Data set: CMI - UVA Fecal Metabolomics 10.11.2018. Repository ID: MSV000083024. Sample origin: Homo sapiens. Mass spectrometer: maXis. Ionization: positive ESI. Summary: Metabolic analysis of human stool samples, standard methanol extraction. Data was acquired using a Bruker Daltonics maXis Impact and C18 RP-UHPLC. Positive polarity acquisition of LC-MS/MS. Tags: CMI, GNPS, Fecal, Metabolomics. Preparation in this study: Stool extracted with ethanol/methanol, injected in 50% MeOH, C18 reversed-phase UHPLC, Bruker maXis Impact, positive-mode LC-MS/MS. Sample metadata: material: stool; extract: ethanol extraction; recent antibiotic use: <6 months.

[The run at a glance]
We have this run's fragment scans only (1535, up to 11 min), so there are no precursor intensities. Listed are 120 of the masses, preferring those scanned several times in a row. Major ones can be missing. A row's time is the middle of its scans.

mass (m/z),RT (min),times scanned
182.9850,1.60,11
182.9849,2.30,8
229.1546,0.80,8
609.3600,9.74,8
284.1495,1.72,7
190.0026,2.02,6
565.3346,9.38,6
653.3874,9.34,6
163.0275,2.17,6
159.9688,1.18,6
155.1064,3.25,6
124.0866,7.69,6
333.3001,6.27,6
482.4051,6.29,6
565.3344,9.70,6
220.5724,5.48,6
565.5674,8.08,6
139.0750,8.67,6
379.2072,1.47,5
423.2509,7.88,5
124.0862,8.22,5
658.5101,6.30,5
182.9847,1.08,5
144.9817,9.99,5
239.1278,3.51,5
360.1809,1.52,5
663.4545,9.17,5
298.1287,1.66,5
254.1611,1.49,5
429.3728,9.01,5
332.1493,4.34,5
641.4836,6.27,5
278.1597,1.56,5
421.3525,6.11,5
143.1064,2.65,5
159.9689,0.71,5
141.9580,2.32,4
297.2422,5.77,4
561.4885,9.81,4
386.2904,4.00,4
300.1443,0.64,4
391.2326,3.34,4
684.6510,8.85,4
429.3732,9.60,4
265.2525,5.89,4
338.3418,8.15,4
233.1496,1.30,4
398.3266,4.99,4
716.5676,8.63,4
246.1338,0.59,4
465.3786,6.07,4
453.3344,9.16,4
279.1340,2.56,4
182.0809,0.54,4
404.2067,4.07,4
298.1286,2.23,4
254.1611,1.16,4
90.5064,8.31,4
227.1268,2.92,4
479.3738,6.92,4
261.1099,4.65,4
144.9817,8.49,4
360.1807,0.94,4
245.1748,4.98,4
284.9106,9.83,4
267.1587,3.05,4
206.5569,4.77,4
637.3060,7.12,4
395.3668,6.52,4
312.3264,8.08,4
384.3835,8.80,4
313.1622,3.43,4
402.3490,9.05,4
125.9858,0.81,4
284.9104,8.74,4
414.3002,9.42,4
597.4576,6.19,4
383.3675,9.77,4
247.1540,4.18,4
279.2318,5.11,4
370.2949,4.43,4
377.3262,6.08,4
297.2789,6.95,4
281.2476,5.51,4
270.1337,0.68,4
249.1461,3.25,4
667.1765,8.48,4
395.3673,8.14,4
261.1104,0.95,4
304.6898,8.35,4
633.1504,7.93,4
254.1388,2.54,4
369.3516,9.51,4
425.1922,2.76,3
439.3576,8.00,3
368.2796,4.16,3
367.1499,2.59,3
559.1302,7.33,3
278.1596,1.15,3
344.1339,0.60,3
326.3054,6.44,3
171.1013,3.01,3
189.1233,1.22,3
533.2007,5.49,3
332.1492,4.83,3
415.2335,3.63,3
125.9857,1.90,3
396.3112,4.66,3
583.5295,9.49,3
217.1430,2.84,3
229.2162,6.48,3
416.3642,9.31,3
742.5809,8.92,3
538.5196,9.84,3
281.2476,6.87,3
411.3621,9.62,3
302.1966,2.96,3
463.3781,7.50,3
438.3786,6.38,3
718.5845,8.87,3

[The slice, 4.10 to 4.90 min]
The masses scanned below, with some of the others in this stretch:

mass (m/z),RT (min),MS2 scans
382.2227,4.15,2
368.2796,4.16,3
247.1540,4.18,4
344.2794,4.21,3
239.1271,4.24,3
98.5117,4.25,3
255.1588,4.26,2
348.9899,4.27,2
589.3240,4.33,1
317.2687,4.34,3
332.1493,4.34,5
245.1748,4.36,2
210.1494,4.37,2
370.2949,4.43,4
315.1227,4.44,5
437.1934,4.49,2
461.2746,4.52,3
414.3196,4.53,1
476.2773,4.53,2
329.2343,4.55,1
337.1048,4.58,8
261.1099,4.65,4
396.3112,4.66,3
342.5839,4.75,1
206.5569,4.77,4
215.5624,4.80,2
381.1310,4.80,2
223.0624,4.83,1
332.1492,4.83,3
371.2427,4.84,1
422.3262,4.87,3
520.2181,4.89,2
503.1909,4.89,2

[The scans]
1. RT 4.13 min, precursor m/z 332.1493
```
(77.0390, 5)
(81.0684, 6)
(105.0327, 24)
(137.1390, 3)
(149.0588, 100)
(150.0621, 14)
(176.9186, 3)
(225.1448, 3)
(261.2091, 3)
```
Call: Composition C18H22NO5+; not identified further. A better scan would help confirm this. Estimated probability 0.95.
Annotated peaks:
m/z 149.0588 C9H9O2+ loss of C9H13NO3
m/z 105.0327 C7H5O+
m/z 77.0390 C6H5+

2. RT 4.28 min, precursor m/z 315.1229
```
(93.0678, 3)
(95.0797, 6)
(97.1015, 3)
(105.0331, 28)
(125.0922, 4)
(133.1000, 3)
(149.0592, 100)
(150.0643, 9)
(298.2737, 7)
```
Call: Tentatively Diethylene glycol dibenzoate, O=C(OCCOCCOC(=O)c1ccccc1)c1ccccc1 or a related isomer (C18H18O5, [M+H]+). A better scan would help confirm this. Estimated probability 0.66.
Annotated peaks:
m/z 149.0592 C9H9O2+ loss of C9H10O3
m/z 105.0331 C7H5O+
Ranked candidates for C18H18O5 [M+H]+:
Diethylene glycol dibenzoate, O=C(OCCOCCOC(=O)c1ccccc1)c1ccccc1: 39%
none of these: 61%

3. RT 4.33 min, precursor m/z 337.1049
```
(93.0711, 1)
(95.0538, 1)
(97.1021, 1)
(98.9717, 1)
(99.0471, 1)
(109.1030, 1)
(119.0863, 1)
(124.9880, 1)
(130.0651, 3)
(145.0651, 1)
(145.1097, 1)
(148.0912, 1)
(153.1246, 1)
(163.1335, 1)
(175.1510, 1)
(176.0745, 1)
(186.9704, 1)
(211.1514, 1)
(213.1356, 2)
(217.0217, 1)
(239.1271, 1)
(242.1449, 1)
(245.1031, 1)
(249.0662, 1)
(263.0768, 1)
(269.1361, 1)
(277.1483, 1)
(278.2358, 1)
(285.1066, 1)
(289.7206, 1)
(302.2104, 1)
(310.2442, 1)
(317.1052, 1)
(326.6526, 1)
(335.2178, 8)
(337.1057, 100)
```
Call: Best ion formula, uncertain: C18H18NaO5+. This ion alone may not settle the call.

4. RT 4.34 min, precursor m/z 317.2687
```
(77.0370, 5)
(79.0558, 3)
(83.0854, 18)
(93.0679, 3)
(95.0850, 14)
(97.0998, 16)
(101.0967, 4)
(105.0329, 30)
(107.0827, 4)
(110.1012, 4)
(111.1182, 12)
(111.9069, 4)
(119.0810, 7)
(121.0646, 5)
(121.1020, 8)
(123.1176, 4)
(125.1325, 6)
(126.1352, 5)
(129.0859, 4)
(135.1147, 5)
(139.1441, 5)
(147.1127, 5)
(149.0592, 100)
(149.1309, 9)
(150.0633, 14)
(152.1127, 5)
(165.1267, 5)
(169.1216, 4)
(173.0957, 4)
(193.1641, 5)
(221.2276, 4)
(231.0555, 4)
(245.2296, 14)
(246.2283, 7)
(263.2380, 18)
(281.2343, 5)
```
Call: Composition C18H37O4+; not identified further. A better scan would help confirm this.

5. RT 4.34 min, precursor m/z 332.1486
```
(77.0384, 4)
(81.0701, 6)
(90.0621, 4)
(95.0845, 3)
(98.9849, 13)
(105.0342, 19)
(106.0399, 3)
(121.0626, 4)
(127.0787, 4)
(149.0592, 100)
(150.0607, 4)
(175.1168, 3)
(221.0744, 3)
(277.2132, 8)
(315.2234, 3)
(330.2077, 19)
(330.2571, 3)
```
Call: Best ion formula, uncertain: C18H22NO5+. Estimated probability 0.80.
Annotated peaks:
m/z 149.0592 C9H9O2+ loss of C9H13NO3
m/z 81.0701 C6H9+

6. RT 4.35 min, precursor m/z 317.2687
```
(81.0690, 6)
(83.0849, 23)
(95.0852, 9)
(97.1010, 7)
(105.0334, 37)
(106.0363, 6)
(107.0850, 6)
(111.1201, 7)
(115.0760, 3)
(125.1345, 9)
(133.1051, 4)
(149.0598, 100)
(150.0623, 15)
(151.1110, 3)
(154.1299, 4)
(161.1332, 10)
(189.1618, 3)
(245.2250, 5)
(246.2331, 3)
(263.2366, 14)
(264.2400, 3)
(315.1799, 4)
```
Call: Likely formula C18H36O4 ([M+H]+, ion C18H37O4+).

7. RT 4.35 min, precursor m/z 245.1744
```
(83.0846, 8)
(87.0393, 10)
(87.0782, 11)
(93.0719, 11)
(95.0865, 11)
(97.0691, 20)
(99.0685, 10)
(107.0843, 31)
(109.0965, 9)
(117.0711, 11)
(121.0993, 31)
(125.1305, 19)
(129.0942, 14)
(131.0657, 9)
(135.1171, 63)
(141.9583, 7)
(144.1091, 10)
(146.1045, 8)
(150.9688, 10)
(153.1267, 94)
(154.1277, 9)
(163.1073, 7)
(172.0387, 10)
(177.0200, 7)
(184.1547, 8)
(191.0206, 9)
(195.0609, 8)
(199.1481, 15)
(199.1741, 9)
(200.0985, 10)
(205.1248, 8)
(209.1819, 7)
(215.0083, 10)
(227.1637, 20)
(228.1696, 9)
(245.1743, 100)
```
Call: Composition C13H25O4+; not identified further.

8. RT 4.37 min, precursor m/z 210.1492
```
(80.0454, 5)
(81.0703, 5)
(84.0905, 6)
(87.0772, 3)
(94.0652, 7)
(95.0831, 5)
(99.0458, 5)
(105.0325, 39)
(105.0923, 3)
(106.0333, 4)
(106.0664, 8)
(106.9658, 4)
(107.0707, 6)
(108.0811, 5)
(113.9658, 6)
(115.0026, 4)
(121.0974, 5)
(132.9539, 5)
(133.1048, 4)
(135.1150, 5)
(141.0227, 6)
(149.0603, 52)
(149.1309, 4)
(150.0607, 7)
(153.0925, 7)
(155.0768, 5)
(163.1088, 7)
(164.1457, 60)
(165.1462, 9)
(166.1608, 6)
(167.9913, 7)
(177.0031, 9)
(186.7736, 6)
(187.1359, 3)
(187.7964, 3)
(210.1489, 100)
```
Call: Best ion formula, uncertain: C12H20NO2+.

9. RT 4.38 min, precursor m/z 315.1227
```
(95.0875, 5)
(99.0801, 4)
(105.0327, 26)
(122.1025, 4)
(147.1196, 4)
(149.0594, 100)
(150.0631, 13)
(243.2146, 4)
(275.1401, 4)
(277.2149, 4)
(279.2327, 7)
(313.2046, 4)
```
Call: Tentatively Diethylene glycol dibenzoate, O=C(OCCOCCOC(=O)c1ccccc1)c1ccccc1 or a related isomer (C18H18O5, [M+H]+). A better scan would help confirm this. Estimated probability 0.54.
Annotated peaks:
m/z 149.0594 C9H9O2+ loss of C9H10O3
m/z 105.0327 C7H5O+
Ranked candidates for C18H18O5 [M+H]+:
Diethylene glycol dibenzoate, O=C(OCCOCCOC(=O)c1ccccc1)c1ccccc1: 40%
none of these: 60%

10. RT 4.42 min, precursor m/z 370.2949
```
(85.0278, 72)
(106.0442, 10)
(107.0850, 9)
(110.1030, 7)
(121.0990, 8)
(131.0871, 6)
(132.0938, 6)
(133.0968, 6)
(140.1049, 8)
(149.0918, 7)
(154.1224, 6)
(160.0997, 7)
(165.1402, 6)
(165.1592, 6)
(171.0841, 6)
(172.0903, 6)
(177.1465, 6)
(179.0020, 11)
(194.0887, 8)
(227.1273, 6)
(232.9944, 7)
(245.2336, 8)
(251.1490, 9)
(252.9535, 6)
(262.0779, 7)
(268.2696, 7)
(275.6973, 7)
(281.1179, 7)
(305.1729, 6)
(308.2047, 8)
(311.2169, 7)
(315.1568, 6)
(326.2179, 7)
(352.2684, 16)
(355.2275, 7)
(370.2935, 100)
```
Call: Composition C21H40NO4+; not identified further.

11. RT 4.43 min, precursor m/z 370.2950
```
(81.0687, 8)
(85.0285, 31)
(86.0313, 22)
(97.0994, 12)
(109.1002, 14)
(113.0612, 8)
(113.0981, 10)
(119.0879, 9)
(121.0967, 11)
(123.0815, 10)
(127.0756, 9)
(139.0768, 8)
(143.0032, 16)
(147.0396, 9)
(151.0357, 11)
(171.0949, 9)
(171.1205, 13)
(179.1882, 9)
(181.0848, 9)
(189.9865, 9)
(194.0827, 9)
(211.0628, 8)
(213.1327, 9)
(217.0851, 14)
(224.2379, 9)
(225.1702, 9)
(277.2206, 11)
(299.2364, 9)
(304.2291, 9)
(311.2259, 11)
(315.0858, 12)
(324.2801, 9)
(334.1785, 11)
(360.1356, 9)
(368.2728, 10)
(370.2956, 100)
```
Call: Composition C21H40NO4+; not identified further.

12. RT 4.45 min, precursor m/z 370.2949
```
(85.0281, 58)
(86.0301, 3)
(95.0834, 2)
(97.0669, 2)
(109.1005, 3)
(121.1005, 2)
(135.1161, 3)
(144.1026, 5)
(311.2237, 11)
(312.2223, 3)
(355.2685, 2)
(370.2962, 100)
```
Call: Composition C21H40NO4+; not identified further. A better scan would help confirm this. Estimated probability 0.97.
Annotated peaks:
m/z 135.1161 C10H15+
m/z 121.1005 C9H13+
m/z 109.1005 C8H13+
m/z 85.0281 C4H5O2+

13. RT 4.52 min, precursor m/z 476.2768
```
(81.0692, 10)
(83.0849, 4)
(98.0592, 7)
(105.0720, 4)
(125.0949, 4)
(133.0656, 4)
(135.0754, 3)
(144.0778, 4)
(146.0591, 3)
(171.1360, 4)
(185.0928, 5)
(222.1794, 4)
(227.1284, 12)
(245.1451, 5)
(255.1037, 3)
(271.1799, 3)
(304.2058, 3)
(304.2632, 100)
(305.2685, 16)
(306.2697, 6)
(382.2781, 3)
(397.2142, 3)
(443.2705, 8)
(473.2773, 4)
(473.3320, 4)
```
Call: Best ion formula, uncertain: C23H43NO7P+. Estimated probability 0.83.
Annotated peaks:
m/z 304.2632 C20H34NO+ loss of C3H9O6P
m/z 185.0928 C6H18O4P+
m/z 98.0592 C5H8NO+
m/z 81.0692 C6H9+
Ranked candidates for C23H42NO7P [M+H]+:
GP-NAE 18:3, CCC=CCC=CCC=CCCCCCCCC(=O)NCCOP(=O)(O)OCC(O)CO: 37%
CCC=CCC=CCC=CCCCCCCCC(=O)C(CN)OP(=O)(O)OCC(O)CO: 3%
none of these: 60%

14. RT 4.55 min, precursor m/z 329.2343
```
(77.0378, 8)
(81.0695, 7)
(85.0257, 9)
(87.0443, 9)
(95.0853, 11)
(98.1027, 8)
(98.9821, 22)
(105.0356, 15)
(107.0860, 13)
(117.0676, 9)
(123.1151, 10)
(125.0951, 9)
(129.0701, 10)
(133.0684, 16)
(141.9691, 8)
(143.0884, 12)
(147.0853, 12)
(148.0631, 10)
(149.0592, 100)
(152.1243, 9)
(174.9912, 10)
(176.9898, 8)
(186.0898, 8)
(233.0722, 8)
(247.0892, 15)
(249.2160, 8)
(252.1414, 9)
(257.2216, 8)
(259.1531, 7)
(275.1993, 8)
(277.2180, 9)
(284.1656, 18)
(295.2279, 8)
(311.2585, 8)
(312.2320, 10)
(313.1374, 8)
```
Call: Small ions: 129.0701 C10H9+, 95.0853 C7H11+, 87.0443 C4H7O2+, 81.0695 C6H9+, 77.0378 C6H5+.

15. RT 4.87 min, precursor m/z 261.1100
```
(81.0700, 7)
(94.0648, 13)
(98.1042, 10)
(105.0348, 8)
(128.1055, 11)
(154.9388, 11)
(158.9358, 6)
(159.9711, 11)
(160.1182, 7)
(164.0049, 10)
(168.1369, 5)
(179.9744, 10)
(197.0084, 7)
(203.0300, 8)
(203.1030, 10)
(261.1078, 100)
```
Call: Best ion formula, uncertain: C13H18NaO4+. This ion alone may not settle the call.

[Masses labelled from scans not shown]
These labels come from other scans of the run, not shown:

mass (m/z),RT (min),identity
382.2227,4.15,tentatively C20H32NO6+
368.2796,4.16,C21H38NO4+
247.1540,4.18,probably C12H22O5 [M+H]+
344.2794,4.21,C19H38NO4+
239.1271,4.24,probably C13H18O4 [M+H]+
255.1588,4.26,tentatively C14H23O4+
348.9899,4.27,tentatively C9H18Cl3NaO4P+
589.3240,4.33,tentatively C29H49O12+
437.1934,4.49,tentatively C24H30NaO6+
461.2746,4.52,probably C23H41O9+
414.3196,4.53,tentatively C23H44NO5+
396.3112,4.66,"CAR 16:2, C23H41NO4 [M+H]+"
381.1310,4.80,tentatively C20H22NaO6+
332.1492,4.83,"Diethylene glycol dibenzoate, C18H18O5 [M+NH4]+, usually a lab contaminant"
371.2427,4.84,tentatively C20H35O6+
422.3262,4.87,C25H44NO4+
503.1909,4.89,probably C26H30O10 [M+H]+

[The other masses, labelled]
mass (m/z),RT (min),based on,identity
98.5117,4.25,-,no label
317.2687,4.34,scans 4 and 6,probably C18H36O4 [M+H]+
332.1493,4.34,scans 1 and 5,probably C18H22NO5+
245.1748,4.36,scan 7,probably C13H25O4+
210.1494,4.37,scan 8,tentatively C12H20NO2+
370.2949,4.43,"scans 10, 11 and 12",probably C21H40NO4+
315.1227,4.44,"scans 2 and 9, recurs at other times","tentatively Diethylene glycol dibenzoate or an isomer, C18H18O5 [M+H]+, usually a lab contaminant (perhaps background, or a peak's tail)"
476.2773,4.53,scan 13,tentatively C23H43NO7P+
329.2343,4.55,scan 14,no label
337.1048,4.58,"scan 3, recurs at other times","tentatively C18H18NaO5+ (perhaps background, or a peak's tail)"
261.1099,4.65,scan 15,tentatively C13H18NaO4+
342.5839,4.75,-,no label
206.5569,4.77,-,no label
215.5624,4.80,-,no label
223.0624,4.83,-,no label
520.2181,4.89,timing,probably [M+NH4]+ of the molecule that gives 503.1909 (C26H30O10)

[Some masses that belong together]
- At 4.89 min, 2 masses probably come from one molecule, C26H30O10: 503.1909 [M+H]+ and 520.2181 [M+NH4]+.